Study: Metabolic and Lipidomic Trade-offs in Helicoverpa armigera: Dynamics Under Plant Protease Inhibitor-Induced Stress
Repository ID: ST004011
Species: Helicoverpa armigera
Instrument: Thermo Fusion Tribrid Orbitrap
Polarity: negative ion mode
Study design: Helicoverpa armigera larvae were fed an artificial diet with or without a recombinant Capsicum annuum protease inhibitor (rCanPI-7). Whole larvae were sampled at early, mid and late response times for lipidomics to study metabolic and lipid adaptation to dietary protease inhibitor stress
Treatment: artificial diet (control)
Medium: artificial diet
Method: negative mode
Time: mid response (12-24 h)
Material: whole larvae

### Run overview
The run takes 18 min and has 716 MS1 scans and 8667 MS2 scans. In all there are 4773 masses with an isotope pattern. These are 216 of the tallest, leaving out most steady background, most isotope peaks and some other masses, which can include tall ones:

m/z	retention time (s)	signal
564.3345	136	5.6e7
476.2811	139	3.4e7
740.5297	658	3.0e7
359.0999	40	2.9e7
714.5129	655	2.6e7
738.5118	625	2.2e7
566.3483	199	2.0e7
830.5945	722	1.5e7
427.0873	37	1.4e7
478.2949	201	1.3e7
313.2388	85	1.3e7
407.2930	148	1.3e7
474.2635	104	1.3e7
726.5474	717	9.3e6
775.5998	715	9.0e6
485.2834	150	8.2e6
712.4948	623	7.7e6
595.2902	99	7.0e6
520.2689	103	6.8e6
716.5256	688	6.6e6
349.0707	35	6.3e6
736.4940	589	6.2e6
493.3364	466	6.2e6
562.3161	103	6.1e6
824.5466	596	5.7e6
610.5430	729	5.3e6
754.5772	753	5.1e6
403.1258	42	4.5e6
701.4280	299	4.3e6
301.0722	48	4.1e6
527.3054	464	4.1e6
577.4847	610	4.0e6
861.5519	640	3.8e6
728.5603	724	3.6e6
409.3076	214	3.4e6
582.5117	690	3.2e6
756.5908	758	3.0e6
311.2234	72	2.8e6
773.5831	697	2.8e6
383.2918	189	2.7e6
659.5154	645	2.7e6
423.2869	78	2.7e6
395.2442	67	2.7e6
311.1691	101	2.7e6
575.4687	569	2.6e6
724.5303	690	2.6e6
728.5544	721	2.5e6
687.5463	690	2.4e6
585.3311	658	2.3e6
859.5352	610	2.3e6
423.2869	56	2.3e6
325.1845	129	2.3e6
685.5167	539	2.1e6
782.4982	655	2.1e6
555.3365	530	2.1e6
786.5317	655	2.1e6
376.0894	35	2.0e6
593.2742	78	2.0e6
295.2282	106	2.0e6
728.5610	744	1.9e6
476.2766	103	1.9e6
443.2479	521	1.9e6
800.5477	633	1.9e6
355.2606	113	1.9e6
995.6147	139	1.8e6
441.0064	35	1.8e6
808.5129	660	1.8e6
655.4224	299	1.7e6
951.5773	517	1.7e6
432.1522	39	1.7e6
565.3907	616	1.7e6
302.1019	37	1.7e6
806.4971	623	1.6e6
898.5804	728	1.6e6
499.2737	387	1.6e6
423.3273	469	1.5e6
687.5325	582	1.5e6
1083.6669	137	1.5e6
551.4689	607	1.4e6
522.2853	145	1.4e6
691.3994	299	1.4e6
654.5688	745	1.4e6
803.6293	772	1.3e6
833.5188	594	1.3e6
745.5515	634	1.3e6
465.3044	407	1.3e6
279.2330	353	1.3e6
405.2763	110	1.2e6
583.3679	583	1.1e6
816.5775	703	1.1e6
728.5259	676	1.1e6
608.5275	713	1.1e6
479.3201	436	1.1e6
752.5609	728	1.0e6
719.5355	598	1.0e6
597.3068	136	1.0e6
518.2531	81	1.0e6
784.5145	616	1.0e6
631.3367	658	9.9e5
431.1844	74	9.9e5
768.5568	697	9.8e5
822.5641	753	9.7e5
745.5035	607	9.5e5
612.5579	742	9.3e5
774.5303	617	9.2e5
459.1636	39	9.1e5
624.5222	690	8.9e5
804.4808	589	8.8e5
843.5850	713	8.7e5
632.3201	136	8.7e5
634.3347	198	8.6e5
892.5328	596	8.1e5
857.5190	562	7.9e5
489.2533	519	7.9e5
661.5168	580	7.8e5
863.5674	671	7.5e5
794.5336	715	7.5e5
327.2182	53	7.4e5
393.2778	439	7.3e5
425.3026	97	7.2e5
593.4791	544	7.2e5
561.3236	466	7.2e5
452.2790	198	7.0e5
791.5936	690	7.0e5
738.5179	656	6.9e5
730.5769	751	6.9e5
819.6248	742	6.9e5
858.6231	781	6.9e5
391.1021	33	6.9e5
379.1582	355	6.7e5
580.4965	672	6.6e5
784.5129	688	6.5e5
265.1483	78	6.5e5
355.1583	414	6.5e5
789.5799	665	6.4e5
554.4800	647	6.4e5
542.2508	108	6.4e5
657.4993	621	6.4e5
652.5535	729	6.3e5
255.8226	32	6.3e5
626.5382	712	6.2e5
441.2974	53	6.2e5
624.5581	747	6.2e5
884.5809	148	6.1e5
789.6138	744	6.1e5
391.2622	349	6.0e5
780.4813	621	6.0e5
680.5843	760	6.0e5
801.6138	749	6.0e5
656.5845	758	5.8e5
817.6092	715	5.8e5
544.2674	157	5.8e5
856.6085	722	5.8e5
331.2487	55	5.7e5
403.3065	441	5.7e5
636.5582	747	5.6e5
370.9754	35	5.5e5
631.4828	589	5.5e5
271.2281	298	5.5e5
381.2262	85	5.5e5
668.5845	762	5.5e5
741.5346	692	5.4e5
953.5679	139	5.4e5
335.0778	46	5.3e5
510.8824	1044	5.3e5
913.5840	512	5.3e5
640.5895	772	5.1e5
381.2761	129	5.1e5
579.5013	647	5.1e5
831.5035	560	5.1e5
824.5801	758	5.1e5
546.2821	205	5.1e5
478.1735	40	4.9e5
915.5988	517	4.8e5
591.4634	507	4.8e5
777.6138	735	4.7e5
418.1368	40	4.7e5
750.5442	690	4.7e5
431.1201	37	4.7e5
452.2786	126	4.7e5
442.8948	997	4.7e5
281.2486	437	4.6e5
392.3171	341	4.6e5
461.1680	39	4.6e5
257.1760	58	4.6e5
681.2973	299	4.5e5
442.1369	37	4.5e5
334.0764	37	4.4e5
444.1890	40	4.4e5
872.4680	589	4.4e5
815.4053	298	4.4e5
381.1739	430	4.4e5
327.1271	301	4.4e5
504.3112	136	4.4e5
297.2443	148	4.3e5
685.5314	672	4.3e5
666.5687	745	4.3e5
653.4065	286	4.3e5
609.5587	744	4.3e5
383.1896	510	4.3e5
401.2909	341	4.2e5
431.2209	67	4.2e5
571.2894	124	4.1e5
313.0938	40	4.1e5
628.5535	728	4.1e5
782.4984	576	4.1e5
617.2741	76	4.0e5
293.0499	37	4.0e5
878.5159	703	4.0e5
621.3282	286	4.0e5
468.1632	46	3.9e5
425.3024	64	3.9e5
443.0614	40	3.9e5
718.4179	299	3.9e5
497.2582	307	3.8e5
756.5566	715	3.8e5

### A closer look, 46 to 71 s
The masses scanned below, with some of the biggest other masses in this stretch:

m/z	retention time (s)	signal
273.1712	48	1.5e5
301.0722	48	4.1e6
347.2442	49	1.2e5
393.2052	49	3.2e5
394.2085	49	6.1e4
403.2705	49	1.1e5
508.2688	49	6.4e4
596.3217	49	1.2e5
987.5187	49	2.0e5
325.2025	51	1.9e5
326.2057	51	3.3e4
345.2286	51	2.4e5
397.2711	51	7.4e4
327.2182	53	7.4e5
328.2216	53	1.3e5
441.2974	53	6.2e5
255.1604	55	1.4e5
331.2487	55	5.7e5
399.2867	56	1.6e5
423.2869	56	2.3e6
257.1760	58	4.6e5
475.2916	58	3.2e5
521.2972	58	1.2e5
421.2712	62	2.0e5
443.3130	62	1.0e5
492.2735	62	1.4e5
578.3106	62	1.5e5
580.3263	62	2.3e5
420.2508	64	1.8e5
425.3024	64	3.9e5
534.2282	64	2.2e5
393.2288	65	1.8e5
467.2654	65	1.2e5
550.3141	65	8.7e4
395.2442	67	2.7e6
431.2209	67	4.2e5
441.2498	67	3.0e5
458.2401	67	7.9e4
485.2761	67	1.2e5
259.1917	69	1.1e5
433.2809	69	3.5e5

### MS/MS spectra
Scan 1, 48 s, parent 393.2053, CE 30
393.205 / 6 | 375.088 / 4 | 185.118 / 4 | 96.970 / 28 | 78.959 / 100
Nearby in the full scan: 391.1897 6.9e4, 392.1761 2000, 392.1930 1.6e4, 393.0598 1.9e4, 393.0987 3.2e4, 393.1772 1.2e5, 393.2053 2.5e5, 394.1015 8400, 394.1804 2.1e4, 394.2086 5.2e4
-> Likely formula C18H35O7P ([M-H]-, ion C18H34O7P-).
Annotated peaks:
78.959 = O3P-
96.970 = H2O4P-
185.118 = C10H17O3-
393.205 = precursor

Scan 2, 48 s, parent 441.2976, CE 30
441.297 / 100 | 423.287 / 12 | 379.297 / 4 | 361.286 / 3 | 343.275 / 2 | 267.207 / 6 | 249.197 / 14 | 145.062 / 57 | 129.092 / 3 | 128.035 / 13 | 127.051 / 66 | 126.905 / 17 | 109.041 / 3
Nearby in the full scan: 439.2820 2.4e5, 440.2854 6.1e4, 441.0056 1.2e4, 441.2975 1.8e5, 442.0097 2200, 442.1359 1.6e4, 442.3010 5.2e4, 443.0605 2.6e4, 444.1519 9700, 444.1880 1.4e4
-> Likely formula C23H42N2O6 ([M-H]-, ion C23H41N2O6-). Class: Carboxylic acids and derivatives.
Annotated peaks:
109.041 = C5H5N2O-
127.051 = C5H7N2O2-
128.035 = C5H6NO3-
145.062 = C5H9N2O3-
249.197 = C15H25N2O-
267.207 = C15H27N2O2-
379.297 = C22H39N2O3- (CH2O3 lost)
423.287 = C23H39N2O5- (H2O lost)
441.297 = precursor

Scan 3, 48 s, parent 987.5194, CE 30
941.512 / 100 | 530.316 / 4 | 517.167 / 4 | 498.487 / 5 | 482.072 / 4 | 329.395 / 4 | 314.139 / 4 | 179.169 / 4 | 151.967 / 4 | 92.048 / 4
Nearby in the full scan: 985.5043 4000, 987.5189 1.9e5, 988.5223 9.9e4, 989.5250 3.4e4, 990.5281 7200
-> Best ion formula, uncertain: C49H79O20-.
Annotated peaks:
517.167 = C33H25O6-
941.512 = C48H77O18- (CH2O2 lost)

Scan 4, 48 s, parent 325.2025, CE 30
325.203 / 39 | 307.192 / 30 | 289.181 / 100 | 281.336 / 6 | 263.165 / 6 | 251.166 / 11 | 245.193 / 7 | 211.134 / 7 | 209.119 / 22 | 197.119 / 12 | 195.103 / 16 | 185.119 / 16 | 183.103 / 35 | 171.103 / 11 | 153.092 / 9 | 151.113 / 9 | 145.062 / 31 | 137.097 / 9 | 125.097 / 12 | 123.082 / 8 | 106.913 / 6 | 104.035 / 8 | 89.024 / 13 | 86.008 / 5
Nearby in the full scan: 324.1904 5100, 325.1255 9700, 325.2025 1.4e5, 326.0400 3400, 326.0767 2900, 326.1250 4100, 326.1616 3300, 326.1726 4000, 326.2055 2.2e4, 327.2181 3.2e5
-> Composition C18H29O5-; not identified further.
Annotated peaks:
89.024 = C3H5O3-
123.082 = C8H11O-
125.097 = C8H13O-
137.097 = C9H13O-
151.113 = C10H15O-
153.092 = C9H13O2-
171.103 = C9H15O3-
183.103 = C10H15O3-
185.119 = C10H17O3-
195.103 = C11H15O3-
197.119 = C11H17O3-
209.119 = C12H17O3-
211.134 = C12H19O3-
251.166 = C15H23O3- (C3H6O2 lost)
263.165 = C16H23O3- (C2H6O2 lost)
289.181 = C18H25O3- (2 H2O lost)
307.192 = C18H27O4- (H2O lost)
325.203 = precursor

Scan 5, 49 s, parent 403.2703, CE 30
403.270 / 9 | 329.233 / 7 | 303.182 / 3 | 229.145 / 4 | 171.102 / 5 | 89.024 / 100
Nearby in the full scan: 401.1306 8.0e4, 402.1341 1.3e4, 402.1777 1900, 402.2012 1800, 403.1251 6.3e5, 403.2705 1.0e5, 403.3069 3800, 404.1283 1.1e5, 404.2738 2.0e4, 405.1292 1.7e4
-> Likely formula C21H40O7 ([M-H]-, ion C21H39O7-).
Chance of each structure for C21H40O7 [M-H]-:
CCCCCC(OCC(O)CO)C1CC(O)C(CCCCCCCC(=O)O)O1 0.13
CCCCCC1OC(C(O)CCCCCCCC(=O)O)CC1OCC(O)CO 0.07
CCCCCC1OC(C(CCCCCCCC(=O)O)OCC(O)CO)CC1O 0.07
CCCCCC(O)C1CC(OCC(O)CO)C(CCCCCCCC(=O)O)O1 0.07
not listed 0.66
Annotated peaks:
89.024 = C3H5O3-
171.102 = C9H15O3-
329.233 = C18H33O5- (C3H6O2 lost)
403.270 = precursor

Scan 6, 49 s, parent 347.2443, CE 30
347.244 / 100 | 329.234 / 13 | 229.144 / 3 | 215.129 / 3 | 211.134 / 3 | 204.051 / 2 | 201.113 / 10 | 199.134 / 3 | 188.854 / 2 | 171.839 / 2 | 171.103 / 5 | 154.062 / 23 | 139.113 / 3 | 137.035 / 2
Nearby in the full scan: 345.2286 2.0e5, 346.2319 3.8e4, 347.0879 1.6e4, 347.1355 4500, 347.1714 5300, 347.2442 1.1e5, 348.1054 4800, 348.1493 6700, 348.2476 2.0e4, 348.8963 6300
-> Likely formula C18H36O6 ([M-H]-, ion C18H35O6-). Class: Fatty Acyls.
Chance of each structure for C18H36O6 [M-H]-:
9,10,12,13-Tetrahydroxyoctadecanoic acid, CCCCCC(O)C(O)CC(O)C(O)CCCCCCCC(=O)O 0.49
9,10,11,12-tetrahydroxyoctadecanoic acid, CCCCCCC(O)C(O)C(O)C(O)CCCCCCCC(=O)O 0.06
not listed 0.45
Annotated peaks:
139.113 = C9H15O-
171.103 = C9H15O3-
199.134 = C11H19O3-
201.113 = C10H17O4-
215.129 = C11H19O4-
229.144 = C12H21O4-
329.234 = C18H33O5- (H2O lost)
347.244 = precursor

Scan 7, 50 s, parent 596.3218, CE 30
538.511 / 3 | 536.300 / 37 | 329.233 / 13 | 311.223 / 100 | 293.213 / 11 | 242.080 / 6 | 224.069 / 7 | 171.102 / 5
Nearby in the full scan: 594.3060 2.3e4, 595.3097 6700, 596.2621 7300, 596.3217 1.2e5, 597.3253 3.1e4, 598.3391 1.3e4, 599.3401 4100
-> Tentatively the lipid LPC 18:2;O2 (C26H50NO9P, [M+HCOO]-).
Annotated peaks:
171.102 = C9H15O3-
224.069 = C7H15NO5P-
242.080 = C7H17NO6P-
293.213 = C18H29O3-
311.223 = C18H31O4-
329.233 = C18H33O5-
536.300 = C25H47NO9P- (C2H4O2 lost)

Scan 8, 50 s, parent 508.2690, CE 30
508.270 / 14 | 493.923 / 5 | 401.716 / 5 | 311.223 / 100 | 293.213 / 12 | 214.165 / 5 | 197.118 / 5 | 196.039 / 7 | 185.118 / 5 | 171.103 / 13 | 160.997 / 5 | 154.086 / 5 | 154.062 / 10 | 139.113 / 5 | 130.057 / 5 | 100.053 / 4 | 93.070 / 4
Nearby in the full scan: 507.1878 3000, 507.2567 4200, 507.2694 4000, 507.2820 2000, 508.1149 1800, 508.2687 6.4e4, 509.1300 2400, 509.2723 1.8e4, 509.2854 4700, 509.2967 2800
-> Tentatively the lipid LPE 18:2;O2 (C23H44NO9P, [M-H]-).
Annotated peaks:
93.070 = C7H9-
139.113 = C9H15O-
171.103 = C9H15O3-
185.118 = C10H17O3-
196.039 = C5H11NO5P-
197.118 = C11H17O3-
293.213 = C18H29O3-
311.223 = C18H31O4-
508.270 = precursor

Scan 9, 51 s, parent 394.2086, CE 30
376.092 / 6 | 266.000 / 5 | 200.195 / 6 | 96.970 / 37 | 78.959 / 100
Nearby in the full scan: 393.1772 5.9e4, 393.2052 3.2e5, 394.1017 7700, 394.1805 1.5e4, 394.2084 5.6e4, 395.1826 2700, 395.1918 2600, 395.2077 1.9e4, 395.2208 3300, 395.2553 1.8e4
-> Likely formula C18H35O7P ([M-H]-, ion C18H34O7P-). The selected precursor is its M+1 isotope peak.

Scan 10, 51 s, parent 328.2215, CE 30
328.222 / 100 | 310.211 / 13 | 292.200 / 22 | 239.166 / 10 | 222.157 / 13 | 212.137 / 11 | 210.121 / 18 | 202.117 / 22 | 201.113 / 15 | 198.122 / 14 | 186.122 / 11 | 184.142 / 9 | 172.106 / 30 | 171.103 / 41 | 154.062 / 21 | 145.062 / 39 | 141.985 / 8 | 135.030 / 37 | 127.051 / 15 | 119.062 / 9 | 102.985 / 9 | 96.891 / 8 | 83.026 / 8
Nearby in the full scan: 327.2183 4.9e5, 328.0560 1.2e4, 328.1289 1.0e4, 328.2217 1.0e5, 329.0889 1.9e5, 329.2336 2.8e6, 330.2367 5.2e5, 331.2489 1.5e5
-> Composition C18H31O5-; not identified further. The selected precursor is its M+1 isotope peak.

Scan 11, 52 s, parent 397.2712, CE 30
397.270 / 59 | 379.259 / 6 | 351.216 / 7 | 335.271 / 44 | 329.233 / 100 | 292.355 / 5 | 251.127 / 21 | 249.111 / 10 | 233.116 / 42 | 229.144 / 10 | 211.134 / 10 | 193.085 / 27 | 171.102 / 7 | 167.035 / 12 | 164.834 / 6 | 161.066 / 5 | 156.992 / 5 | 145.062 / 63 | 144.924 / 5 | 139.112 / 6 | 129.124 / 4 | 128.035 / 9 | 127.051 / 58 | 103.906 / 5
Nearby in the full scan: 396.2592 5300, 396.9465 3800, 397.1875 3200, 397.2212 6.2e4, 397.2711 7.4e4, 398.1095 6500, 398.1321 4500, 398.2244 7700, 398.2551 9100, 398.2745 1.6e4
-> Likely formula C21H38N2O5 ([M-H]-, ion C21H37N2O5-). Class: Carboxylic acids and derivatives.
Chance of each structure for C21H38N2O5 [M-H]-:
CCCCCCCCC(=O)CCCCCCC(=O)NC(CCC(N)=O)C(=O)O (in silico) 0.04
CCCCCCCC(=O)CCCCCCCC(=O)NC(CCC(N)=O)C(=O)O (in silico) 0.03
CCCCCCC(=O)CCCCCCCCC(=O)NC(CCC(N)=O)C(=O)O (in silico) 0.03
CCCCCC(=O)CCCCCCCCCC(=O)NC(CCC(N)=O)C(=O)O (in silico) 0.03
not listed 0.87
Annotated peaks:
127.051 = C5H7N2O2-
128.035 = C5H6NO3-
139.112 = C9H15O-
145.062 = C5H9N2O3-
167.035 = C8H7O4-
171.102 = C9H15O3-
211.134 = C12H19O3-
229.144 = C12H21O4-
329.233 = C18H33O5- (C3H4N2 lost)
335.271 = C20H35N2O2- (CH2O3 lost)
351.216 = C20H31O5- (CH6N2 lost)
379.259 = C21H35N2O4- (H2O lost)
397.270 = precursor

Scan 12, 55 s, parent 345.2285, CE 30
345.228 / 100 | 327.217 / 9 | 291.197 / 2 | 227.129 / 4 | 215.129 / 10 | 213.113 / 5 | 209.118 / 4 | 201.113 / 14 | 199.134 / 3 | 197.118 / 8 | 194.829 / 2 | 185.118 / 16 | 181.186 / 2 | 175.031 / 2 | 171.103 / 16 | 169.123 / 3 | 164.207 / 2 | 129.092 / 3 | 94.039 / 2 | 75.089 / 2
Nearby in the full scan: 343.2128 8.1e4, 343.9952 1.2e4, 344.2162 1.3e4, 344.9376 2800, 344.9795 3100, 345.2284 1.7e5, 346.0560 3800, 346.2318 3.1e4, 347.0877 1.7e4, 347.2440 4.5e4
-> Likely formula C18H34O6 ([M-H]-, ion C18H33O6-).
Chance of each structure for C18H34O6 [M-H]-:
CCCCCC(O)C(O)C1OC1C(O)CCCCCCCC(=O)O 0.11
not listed 0.89
Annotated peaks:
129.092 = C7H13O2-
169.123 = C10H17O2-
171.103 = C9H15O3-
185.118 = C10H17O3-
197.118 = C11H17O3-
199.134 = C11H19O3-
201.113 = C10H17O4-
213.113 = C11H17O4-
215.129 = C11H19O4-
227.129 = C12H19O4-
291.197 = C18H27O3- (3 H2O lost)
327.217 = C18H31O5- (H2O lost)
345.228 = precursor

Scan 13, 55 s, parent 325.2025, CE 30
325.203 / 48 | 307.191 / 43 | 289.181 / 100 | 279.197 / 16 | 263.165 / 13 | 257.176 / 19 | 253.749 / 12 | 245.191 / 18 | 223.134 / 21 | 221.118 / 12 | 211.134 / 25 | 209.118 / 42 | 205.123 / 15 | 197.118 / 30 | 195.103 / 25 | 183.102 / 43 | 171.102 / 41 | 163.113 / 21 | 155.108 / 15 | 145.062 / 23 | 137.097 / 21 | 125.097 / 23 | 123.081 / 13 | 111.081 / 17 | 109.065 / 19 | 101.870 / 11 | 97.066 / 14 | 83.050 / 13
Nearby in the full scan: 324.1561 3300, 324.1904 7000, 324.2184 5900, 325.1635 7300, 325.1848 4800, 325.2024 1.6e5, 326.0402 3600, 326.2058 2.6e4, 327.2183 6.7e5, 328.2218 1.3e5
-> Composition C18H29O5-; not identified further.
Annotated peaks:
83.050 = C5H7O-
97.066 = C6H9O-
109.065 = C7H9O-
111.081 = C7H11O-
123.081 = C8H11O-
125.097 = C8H13O-
137.097 = C9H13O-
155.108 = C9H15O2-
163.113 = C11H15O-
171.102 = C9H15O3-
183.102 = C10H15O3-
195.103 = C11H15O3-
197.118 = C11H17O3-
205.123 = C13H17O2-
209.118 = C12H17O3-
211.134 = C12H19O3-
221.118 = C13H17O3-
223.134 = C13H19O3-
245.191 = C17H25O- (CH4O4 lost)
257.176 = C14H25O4- (C4H4O lost)
263.165 = C16H23O3- (C2H6O2 lost)
279.197 = C17H27O3- (CH2O2 lost)
289.181 = C18H25O3- (2 H2O lost)
307.191 = C18H27O4- (H2O lost)
325.203 = precursor

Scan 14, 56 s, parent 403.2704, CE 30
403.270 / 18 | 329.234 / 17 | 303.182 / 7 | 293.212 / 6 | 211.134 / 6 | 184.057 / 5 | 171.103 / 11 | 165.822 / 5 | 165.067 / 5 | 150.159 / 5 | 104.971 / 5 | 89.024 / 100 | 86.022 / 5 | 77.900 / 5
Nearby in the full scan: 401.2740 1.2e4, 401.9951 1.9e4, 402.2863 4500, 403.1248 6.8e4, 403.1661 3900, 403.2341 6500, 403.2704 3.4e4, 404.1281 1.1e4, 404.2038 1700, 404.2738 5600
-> Composition C21H39O7-; not identified further.
Annotated peaks:
89.024 = C3H5O3-
171.103 = C9H15O3-
211.134 = C12H19O3-
293.212 = C18H29O3-
303.182 = C15H27O6-
329.234 = C18H33O5- (C3H6O2 lost)
403.270 = precursor

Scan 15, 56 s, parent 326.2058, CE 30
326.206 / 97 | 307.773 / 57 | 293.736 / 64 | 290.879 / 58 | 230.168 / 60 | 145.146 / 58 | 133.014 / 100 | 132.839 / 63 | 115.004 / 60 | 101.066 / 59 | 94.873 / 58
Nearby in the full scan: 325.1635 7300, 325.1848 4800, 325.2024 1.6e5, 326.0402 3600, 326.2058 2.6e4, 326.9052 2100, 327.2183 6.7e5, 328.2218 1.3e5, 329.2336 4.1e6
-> Composition C18H29O5-; not identified further. The selected precursor is its M+1 isotope peak.

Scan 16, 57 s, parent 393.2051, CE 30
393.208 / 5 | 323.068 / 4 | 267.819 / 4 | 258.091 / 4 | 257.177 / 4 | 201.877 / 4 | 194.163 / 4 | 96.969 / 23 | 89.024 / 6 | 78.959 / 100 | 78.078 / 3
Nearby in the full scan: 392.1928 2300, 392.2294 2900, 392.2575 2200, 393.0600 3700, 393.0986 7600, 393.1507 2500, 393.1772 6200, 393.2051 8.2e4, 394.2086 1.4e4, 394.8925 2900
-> Likely formula C18H35O7P ([M-H]-, ion C18H34O7P-).
Annotated peaks:
78.959 = O3P-
89.024 = C3H5O3-
96.969 = H2O4P-
393.208 = precursor

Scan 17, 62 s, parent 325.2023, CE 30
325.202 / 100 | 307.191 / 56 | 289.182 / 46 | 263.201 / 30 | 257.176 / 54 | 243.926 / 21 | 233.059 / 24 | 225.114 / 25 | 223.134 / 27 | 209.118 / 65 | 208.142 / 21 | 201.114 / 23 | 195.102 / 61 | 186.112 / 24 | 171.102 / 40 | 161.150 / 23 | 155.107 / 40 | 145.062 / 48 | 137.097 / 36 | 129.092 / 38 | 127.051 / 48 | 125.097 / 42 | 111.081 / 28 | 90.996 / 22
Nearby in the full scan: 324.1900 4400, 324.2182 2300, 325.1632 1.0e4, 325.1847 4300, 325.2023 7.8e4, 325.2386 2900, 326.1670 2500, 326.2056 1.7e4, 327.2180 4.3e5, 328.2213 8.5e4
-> Best ion formula, uncertain: C18H29O5-.
Annotated peaks:
111.081 = C7H11O-
125.097 = C8H13O-
129.092 = C7H13O2-
137.097 = C9H13O-
155.107 = C9H15O2-
171.102 = C9H15O3-
195.102 = C11H15O3-
201.114 = C10H17O4-
209.118 = C12H17O3-
223.134 = C13H19O3-
225.114 = C12H17O4-
257.176 = C14H25O4- (C4H4O lost)
263.201 = C17H27O2- (CH2O3 lost)
289.182 = C18H25O3- (2 H2O lost)
307.191 = C18H27O4- (H2O lost)
325.202 = precursor

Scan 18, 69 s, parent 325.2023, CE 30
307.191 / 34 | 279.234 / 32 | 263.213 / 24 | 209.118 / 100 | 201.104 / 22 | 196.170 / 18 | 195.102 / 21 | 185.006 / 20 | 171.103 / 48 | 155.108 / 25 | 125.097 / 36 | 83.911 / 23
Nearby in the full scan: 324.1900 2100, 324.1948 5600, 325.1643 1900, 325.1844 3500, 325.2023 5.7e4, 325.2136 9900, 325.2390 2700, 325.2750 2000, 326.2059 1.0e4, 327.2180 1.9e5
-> Composition C18H29O5-; not identified further.
Annotated peaks:
125.097 = C8H13O-
155.108 = C9H15O2-
171.103 = C9H15O3-
195.102 = C11H15O3-
209.118 = C12H17O3-
307.191 = C18H27O4- (H2O lost)

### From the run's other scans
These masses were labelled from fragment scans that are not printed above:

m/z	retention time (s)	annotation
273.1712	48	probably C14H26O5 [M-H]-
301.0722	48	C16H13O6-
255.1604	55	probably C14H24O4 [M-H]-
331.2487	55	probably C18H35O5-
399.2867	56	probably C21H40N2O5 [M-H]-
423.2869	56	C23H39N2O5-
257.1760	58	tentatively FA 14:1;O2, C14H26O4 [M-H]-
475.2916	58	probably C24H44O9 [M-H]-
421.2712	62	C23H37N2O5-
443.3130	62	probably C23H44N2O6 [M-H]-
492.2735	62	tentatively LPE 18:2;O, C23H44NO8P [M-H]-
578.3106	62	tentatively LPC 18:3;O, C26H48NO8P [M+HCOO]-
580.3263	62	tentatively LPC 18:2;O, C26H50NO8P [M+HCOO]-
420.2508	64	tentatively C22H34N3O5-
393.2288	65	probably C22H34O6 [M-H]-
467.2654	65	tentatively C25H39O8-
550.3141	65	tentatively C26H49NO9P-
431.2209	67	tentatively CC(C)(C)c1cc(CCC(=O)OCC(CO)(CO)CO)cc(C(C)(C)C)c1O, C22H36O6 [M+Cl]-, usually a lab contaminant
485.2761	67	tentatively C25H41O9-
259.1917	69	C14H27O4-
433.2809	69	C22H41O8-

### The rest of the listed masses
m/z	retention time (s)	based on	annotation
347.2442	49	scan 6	probably C18H36O6 [M-H]-
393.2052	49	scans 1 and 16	probably C18H35O7P [M-H]-
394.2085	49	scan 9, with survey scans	probably an isotope peak of 393.2052
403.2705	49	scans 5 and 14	probably C21H40O7 [M-H]-
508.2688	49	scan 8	tentatively LPE 18:2;O2, C23H44NO9P [M-H]-
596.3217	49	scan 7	tentatively LPC 18:2;O2, C26H50NO9P [M+HCOO]-
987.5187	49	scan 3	tentatively C49H79O20-
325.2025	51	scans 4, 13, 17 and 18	C18H29O5-
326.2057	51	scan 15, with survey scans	probably an isotope peak of 325.2025
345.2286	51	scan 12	probably C18H34O6 [M-H]-
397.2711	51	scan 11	probably C21H38N2O5 [M-H]-
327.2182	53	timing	probably [M-H-H2O]- of the molecule that gives 345.2286 (C18H34O6)
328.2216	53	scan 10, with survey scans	probably an isotope peak of 327.2182
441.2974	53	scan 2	probably C23H42N2O6 [M-H]-
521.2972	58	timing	probably [M+HCOO]- of the molecule that gives 475.2916 (C24H44O9)
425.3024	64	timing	probably [M-H-H2O]- of the molecule that gives 443.3130 (C23H44N2O6)
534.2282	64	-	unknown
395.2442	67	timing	probably [M-H]- of the molecule that gives 431.2209 (C22H36O6), usually a lab contaminant
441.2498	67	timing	probably [M+HCOO]- of the molecule that gives 431.2209 (C22H36O6), usually a lab contaminant
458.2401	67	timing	probably [M+NO3]- of the molecule that gives 431.2209 (C22H36O6), usually a lab contaminant

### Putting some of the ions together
- At 51 s, 2 masses probably come from one molecule, C18H34O6: 345.2286 [M-H]- and 327.2182 [M-H-H2O]-.
- At 58 s, 2 masses probably come from one molecule, C24H44O9: 475.2916 [M-H]- and 521.2972 [M+HCOO]-.
- At 62 s, 2 masses probably come from one molecule, C23H44N2O6: 443.3130 [M-H]- and 425.3024 [M-H-H2O]-.
- At 67 s, 4 masses probably come from one molecule, tentatively CC(C)(C)c1cc(CCC(=O)OCC(CO)(CO)CO)cc(C(C)(C)C)c1O (C22H36O6), usually a lab contaminant: 431.2209 [M+Cl]-, 395.2442 [M-H]-, 441.2498 [M+HCOO]- and 458.2401 [M+NO3]-.